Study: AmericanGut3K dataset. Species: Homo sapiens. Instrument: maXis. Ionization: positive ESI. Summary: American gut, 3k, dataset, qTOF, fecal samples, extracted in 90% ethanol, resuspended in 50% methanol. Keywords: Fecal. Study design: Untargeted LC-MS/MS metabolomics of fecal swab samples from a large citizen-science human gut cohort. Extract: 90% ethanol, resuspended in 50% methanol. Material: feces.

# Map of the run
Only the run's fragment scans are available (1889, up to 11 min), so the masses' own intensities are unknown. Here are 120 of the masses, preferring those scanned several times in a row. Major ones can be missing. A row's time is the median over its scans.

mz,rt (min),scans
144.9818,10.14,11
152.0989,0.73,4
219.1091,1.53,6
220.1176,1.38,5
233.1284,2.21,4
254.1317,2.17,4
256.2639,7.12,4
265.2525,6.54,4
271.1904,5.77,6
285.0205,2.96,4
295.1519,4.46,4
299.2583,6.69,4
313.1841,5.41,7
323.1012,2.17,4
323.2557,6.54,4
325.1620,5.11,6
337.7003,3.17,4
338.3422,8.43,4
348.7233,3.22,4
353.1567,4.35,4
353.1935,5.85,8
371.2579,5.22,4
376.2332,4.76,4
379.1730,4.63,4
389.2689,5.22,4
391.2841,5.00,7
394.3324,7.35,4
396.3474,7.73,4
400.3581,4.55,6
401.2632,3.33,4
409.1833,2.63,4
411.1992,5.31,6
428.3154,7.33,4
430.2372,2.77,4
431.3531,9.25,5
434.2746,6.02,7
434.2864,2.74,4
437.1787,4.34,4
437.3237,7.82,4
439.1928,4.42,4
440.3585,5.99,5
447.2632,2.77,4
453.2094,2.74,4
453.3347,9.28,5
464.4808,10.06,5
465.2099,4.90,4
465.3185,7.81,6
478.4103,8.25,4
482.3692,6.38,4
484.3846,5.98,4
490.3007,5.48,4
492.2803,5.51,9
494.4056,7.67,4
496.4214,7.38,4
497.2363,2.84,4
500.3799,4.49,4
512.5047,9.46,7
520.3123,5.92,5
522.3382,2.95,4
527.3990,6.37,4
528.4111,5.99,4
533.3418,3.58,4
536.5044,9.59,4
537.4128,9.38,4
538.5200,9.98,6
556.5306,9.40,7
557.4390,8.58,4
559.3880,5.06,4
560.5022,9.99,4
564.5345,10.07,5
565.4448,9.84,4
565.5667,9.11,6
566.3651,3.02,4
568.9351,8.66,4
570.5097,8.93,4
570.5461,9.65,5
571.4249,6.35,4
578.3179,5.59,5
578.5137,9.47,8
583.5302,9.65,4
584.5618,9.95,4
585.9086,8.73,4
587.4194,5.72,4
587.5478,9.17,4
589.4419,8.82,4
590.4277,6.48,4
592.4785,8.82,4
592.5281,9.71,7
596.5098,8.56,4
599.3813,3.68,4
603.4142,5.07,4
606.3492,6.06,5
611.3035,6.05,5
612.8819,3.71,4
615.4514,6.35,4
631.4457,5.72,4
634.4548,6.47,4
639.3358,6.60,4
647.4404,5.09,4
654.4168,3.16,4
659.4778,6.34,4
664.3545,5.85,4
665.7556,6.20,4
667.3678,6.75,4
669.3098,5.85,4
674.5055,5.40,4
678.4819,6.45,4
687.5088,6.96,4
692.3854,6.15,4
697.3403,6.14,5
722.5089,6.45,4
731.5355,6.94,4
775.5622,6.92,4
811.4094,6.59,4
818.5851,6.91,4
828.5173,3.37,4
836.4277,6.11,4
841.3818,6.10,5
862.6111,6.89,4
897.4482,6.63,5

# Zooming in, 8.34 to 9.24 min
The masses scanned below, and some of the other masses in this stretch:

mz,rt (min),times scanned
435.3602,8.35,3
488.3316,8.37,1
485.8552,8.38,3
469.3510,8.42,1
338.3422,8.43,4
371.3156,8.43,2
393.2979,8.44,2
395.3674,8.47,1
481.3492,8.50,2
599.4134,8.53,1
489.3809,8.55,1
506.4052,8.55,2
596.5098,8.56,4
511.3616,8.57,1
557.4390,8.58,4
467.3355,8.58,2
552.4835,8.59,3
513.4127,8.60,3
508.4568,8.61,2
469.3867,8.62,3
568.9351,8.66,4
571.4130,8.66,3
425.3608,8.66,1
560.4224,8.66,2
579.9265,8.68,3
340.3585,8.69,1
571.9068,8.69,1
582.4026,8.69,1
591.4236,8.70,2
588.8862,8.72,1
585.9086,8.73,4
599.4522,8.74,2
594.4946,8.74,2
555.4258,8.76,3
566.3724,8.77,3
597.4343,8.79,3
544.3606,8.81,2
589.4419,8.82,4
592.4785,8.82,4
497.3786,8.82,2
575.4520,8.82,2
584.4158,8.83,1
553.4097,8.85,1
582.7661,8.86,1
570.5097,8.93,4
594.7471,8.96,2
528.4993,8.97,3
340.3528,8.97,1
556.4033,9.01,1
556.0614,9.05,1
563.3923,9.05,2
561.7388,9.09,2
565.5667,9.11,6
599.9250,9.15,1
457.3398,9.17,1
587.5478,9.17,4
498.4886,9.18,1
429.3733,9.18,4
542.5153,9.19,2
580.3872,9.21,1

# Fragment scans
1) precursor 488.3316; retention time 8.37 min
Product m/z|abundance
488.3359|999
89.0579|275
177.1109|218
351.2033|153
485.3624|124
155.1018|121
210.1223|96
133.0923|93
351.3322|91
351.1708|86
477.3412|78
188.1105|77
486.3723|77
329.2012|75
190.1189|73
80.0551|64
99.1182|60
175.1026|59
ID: No formula scored well. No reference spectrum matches.

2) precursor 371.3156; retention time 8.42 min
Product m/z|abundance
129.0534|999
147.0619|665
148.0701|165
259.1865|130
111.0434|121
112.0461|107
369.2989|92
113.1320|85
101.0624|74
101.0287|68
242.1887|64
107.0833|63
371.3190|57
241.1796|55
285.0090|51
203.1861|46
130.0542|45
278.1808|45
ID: The ion is C22H43O4+. This scan alone may not settle the call. (p = 0.91).
Peak formulas, by exact mass:
- 371.3190 precursor
- 241.1796 C14H25O3+
- 129.0534 C6H9O3+
- 113.1320 C8H17+
- 111.0434 C6H7O2+

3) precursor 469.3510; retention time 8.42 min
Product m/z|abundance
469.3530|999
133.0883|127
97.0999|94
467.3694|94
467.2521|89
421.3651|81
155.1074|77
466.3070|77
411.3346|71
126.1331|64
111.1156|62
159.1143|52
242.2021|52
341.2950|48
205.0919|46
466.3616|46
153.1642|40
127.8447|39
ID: Fragments with one fitting formula: 153.1642 C11H21+, 111.1156 C8H15+. No formula scored well. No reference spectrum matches.

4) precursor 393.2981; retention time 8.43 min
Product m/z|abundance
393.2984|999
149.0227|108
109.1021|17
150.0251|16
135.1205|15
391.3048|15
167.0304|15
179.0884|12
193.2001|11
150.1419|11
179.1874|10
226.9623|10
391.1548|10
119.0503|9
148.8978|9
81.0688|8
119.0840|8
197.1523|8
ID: Best ion formula, uncertain: C24H41O4+. This scan alone may not settle the call.

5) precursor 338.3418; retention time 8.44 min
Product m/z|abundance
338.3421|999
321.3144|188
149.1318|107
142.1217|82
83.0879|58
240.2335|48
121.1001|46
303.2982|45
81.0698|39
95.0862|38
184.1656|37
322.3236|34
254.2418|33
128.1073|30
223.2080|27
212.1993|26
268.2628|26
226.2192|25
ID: Likely the lipid FA 22:1 amide (C22H43NO, [M+H]+). (p = 0.90).
Peak formulas, by exact mass:
- 338.3421 precursor
- 321.3144 C22H41O+ (loss of NH3)
- 268.2628 C17H34NO+ (loss of C5H10)
- 212.1993 C13H26NO+
- 149.1318 C11H17+
- 142.1217 C8H16NO+
- 128.1073 C7H14NO+
- 121.1001 C9H13+
- 95.0862 C7H11+
- 81.0698 C6H9+

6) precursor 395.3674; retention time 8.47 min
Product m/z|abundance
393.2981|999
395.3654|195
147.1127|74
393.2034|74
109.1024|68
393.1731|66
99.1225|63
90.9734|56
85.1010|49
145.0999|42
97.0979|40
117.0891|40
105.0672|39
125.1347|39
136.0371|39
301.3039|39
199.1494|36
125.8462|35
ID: Best ion formula, uncertain: C29H47+. This scan alone may not settle the call. Much of the strong signal is not assigned to this ion.

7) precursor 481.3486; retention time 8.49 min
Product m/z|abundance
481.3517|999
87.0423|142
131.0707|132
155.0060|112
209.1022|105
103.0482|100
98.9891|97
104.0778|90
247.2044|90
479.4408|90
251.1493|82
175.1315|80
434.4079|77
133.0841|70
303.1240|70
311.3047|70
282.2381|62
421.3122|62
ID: Best ion formula, uncertain: C26H50NaO6+. This ion alone may not settle the call.

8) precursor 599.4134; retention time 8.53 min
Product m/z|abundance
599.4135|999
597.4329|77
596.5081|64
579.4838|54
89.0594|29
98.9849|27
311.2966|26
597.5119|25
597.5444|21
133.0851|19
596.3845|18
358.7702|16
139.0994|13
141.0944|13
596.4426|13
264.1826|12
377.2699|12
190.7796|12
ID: Best ion formula, uncertain: C33H59O9+. This scan alone may not settle the call.

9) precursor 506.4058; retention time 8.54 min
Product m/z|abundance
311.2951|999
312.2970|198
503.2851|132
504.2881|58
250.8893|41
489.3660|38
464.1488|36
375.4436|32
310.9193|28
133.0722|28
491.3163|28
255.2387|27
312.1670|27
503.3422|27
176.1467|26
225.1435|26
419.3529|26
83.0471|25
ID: Best ion formula, uncertain: C27H56NO7+. This ion alone may not settle the call. (p = 0.81).
Peak formulas, by exact mass:
- 311.2951 C20H39O2+

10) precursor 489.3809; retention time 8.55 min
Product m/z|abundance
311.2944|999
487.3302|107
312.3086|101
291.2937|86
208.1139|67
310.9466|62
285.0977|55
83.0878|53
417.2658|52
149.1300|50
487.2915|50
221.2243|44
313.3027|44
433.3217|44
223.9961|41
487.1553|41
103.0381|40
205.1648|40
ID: Best ion formula, uncertain: C27H53O7+. This scan alone may not settle the call. (p = 0.89).
Peak formulas, by exact mass:
- 311.2944 C20H39O2+
- 103.0381 C4H7O3+

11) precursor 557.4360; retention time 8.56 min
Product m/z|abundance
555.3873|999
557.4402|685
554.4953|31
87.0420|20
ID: Best ion formula, uncertain: C30H62NaO7+. This ion alone may not settle the call.

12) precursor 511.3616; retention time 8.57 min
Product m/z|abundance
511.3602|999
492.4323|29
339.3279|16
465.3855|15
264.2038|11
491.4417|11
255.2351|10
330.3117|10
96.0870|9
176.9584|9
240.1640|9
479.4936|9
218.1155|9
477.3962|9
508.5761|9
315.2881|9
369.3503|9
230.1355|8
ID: Best ion formula, uncertain: C27H52NaO7+. This ion alone may not settle the call.

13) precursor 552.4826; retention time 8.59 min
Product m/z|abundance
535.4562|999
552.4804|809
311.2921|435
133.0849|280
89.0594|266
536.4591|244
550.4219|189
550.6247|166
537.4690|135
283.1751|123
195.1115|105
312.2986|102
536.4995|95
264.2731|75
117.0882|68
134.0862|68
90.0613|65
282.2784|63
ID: C30H66NO7+; most likely C30H62O7 as [M+NH4]+. No structure assigned. This scan alone may not settle the call. (p = 0.81).
Possible structures for C30H62O7 [M+NH4]+ (probability):
- CCCCCCCCCCCCCCCCCCOCCOCCOCCOCCOCCOCCO (0.39)
- other (0.61)
Peak formulas, by exact mass:
- 552.4804 precursor
- 535.4562 C30H63O7+ (loss of NH3)
- 283.1751 C12H27O7+
- 282.2784 C18H36NO+

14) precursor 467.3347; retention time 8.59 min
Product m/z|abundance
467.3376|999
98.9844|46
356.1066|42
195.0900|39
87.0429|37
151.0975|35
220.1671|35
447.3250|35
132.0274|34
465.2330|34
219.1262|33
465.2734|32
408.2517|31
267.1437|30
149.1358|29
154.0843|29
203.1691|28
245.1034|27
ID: Best ion formula, uncertain: C27H47O6+. This scan alone may not settle the call.

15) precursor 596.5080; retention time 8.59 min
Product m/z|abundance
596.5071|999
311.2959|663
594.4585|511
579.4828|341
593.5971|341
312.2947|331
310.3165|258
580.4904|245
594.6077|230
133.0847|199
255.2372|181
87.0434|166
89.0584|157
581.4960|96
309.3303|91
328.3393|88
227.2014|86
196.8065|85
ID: Best ion formula, uncertain: C32H70NO8+. This scan alone may not settle the call.

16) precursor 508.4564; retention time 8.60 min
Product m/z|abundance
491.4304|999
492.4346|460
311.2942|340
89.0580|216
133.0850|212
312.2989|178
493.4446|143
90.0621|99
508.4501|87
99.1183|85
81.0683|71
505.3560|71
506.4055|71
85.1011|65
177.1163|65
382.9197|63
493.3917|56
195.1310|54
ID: Losses from the precursor: NH3 to 491.4304. Fragments with one fitting formula: 85.1011 C6H13+. No formula scored well. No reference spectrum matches.

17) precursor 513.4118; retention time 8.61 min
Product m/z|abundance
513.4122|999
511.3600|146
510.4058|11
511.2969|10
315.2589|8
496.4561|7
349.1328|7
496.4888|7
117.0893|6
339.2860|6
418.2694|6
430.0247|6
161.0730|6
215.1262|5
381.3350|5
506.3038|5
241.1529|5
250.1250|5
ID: Best ion formula, uncertain: C28H58NaO6+. This ion alone may not settle the call.

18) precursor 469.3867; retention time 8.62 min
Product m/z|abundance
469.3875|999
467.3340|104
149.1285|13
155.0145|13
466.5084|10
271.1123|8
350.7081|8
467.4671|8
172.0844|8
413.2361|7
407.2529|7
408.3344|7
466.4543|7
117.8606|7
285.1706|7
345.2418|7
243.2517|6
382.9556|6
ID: Best ion formula, uncertain: C26H54NaO5+. This ion alone may not settle the call.

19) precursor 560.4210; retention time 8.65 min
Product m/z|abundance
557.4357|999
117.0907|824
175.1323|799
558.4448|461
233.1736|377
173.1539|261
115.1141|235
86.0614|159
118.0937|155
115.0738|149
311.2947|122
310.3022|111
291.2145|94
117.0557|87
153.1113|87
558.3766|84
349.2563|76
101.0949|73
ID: Fragments with one fitting formula: 173.1539 C10H21O2+. No formula scored well. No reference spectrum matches.

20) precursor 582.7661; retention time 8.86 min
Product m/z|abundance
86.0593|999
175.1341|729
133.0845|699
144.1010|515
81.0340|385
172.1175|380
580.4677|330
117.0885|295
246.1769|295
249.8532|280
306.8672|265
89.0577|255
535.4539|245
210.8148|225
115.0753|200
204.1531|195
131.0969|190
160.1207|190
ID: Fragments with one fitting formula: 86.0593 C4H8NO+, 81.0340 C5H5O+. No formula scored well. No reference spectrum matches.

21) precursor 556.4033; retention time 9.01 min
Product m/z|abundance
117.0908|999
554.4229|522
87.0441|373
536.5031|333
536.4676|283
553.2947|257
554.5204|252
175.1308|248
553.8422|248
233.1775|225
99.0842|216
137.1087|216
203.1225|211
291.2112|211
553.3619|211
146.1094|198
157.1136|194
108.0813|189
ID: Fragments with one fitting formula: 108.0813 C7H10N+, 87.0441 C4H7O2+. No formula scored well. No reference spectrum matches.

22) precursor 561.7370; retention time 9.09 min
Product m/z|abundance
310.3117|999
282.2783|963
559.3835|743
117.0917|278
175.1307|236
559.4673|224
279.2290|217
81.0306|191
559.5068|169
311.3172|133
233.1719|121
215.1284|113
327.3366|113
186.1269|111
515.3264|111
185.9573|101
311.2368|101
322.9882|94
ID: Fragments with one fitting formula: 117.0917 C6H13O2+. No formula scored well. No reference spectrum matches.

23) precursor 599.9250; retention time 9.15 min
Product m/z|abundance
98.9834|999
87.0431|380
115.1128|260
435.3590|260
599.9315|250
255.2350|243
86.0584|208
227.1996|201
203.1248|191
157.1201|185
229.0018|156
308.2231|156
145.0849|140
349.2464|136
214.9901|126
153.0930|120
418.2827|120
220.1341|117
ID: Fragments with one fitting formula: 87.0431 C4H7O2+. No formula scored well. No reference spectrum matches.

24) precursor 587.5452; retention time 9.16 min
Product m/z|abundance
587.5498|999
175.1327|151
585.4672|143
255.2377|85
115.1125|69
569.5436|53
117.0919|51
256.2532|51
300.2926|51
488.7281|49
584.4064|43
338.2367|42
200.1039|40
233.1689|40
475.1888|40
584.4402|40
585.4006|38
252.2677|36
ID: Best ion formula, uncertain: C36H72N2NaO2+. This ion alone may not settle the call.

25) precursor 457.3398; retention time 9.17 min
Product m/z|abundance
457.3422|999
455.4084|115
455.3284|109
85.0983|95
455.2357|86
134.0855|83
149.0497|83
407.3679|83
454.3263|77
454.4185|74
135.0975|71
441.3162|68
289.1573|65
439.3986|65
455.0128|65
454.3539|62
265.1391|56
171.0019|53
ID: Best ion formula, uncertain: C28H45N2O3+. This scan alone may not settle the call.

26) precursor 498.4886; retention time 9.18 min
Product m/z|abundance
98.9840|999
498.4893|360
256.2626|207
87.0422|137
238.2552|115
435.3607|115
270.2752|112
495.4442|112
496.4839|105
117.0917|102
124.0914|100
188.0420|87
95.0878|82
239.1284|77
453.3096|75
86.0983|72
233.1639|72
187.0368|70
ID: Best ion formula, uncertain: C31H64NO3+. Much of the strong signal is not assigned to this ion.

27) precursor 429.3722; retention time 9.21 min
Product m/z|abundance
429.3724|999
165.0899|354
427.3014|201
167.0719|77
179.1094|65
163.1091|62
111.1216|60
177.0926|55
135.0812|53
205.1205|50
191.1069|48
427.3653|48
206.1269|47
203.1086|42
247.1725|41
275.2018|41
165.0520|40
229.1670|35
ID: The ion is C29H49O2+.

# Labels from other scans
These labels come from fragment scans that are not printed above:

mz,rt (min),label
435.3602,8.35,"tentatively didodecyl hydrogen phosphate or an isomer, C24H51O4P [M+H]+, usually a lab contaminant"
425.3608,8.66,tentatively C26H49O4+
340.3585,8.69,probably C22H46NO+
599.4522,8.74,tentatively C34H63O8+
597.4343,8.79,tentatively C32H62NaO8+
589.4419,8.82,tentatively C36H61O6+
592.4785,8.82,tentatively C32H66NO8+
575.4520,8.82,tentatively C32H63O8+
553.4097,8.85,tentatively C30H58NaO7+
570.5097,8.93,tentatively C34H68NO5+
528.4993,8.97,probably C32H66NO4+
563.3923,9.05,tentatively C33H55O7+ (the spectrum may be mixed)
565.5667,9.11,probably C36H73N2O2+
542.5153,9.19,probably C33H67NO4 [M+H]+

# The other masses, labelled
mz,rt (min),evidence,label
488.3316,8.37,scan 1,not assigned
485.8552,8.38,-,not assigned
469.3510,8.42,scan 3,not assigned
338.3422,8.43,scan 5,"likely FA 22:1 amide, C22H43NO [M+H]+, usually a lab contaminant"
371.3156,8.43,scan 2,probably C22H43O4+
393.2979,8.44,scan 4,tentatively C24H41O4+
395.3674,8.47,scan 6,tentatively C29H47+ (the spectrum may be mixed)
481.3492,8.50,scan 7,tentatively C26H50NaO6+
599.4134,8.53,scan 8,tentatively C33H59O9+
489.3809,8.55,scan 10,tentatively C27H53O7+
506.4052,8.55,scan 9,tentatively C27H56NO7+
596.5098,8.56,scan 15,tentatively C32H70NO8+
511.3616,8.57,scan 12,tentatively C27H52NaO7+
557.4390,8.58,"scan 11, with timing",probably [M+Na]+ of the molecule that gives 552.4835 (C30H62O7)
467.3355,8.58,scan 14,tentatively C27H47O6+
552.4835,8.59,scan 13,probably C30H62O7 [M+NH4]+
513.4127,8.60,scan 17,tentatively C28H58NaO6+
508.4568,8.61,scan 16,not assigned
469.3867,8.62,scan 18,tentatively C26H54NaO5+
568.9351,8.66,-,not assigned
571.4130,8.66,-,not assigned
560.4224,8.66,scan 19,not assigned
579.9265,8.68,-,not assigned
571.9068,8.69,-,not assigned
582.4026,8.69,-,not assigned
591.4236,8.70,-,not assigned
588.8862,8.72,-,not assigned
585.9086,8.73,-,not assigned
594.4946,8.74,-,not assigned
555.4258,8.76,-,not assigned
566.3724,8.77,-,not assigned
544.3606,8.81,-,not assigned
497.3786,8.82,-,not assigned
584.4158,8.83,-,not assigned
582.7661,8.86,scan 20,not assigned
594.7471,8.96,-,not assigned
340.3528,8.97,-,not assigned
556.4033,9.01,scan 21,not assigned
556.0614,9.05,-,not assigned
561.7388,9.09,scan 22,not assigned
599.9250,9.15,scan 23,not assigned
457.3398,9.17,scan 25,tentatively C28H45N2O3+
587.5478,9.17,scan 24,tentatively C36H72N2NaO2+
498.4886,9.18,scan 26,tentatively C31H64NO3+ (the spectrum may be mixed)
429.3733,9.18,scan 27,probably C29H49O2+
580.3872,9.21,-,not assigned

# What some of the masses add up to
- At 8.59 min, 2 masses probably come from one molecule, C30H62O7: 552.4835 [M+NH4]+ and 557.4390 [M+Na]+.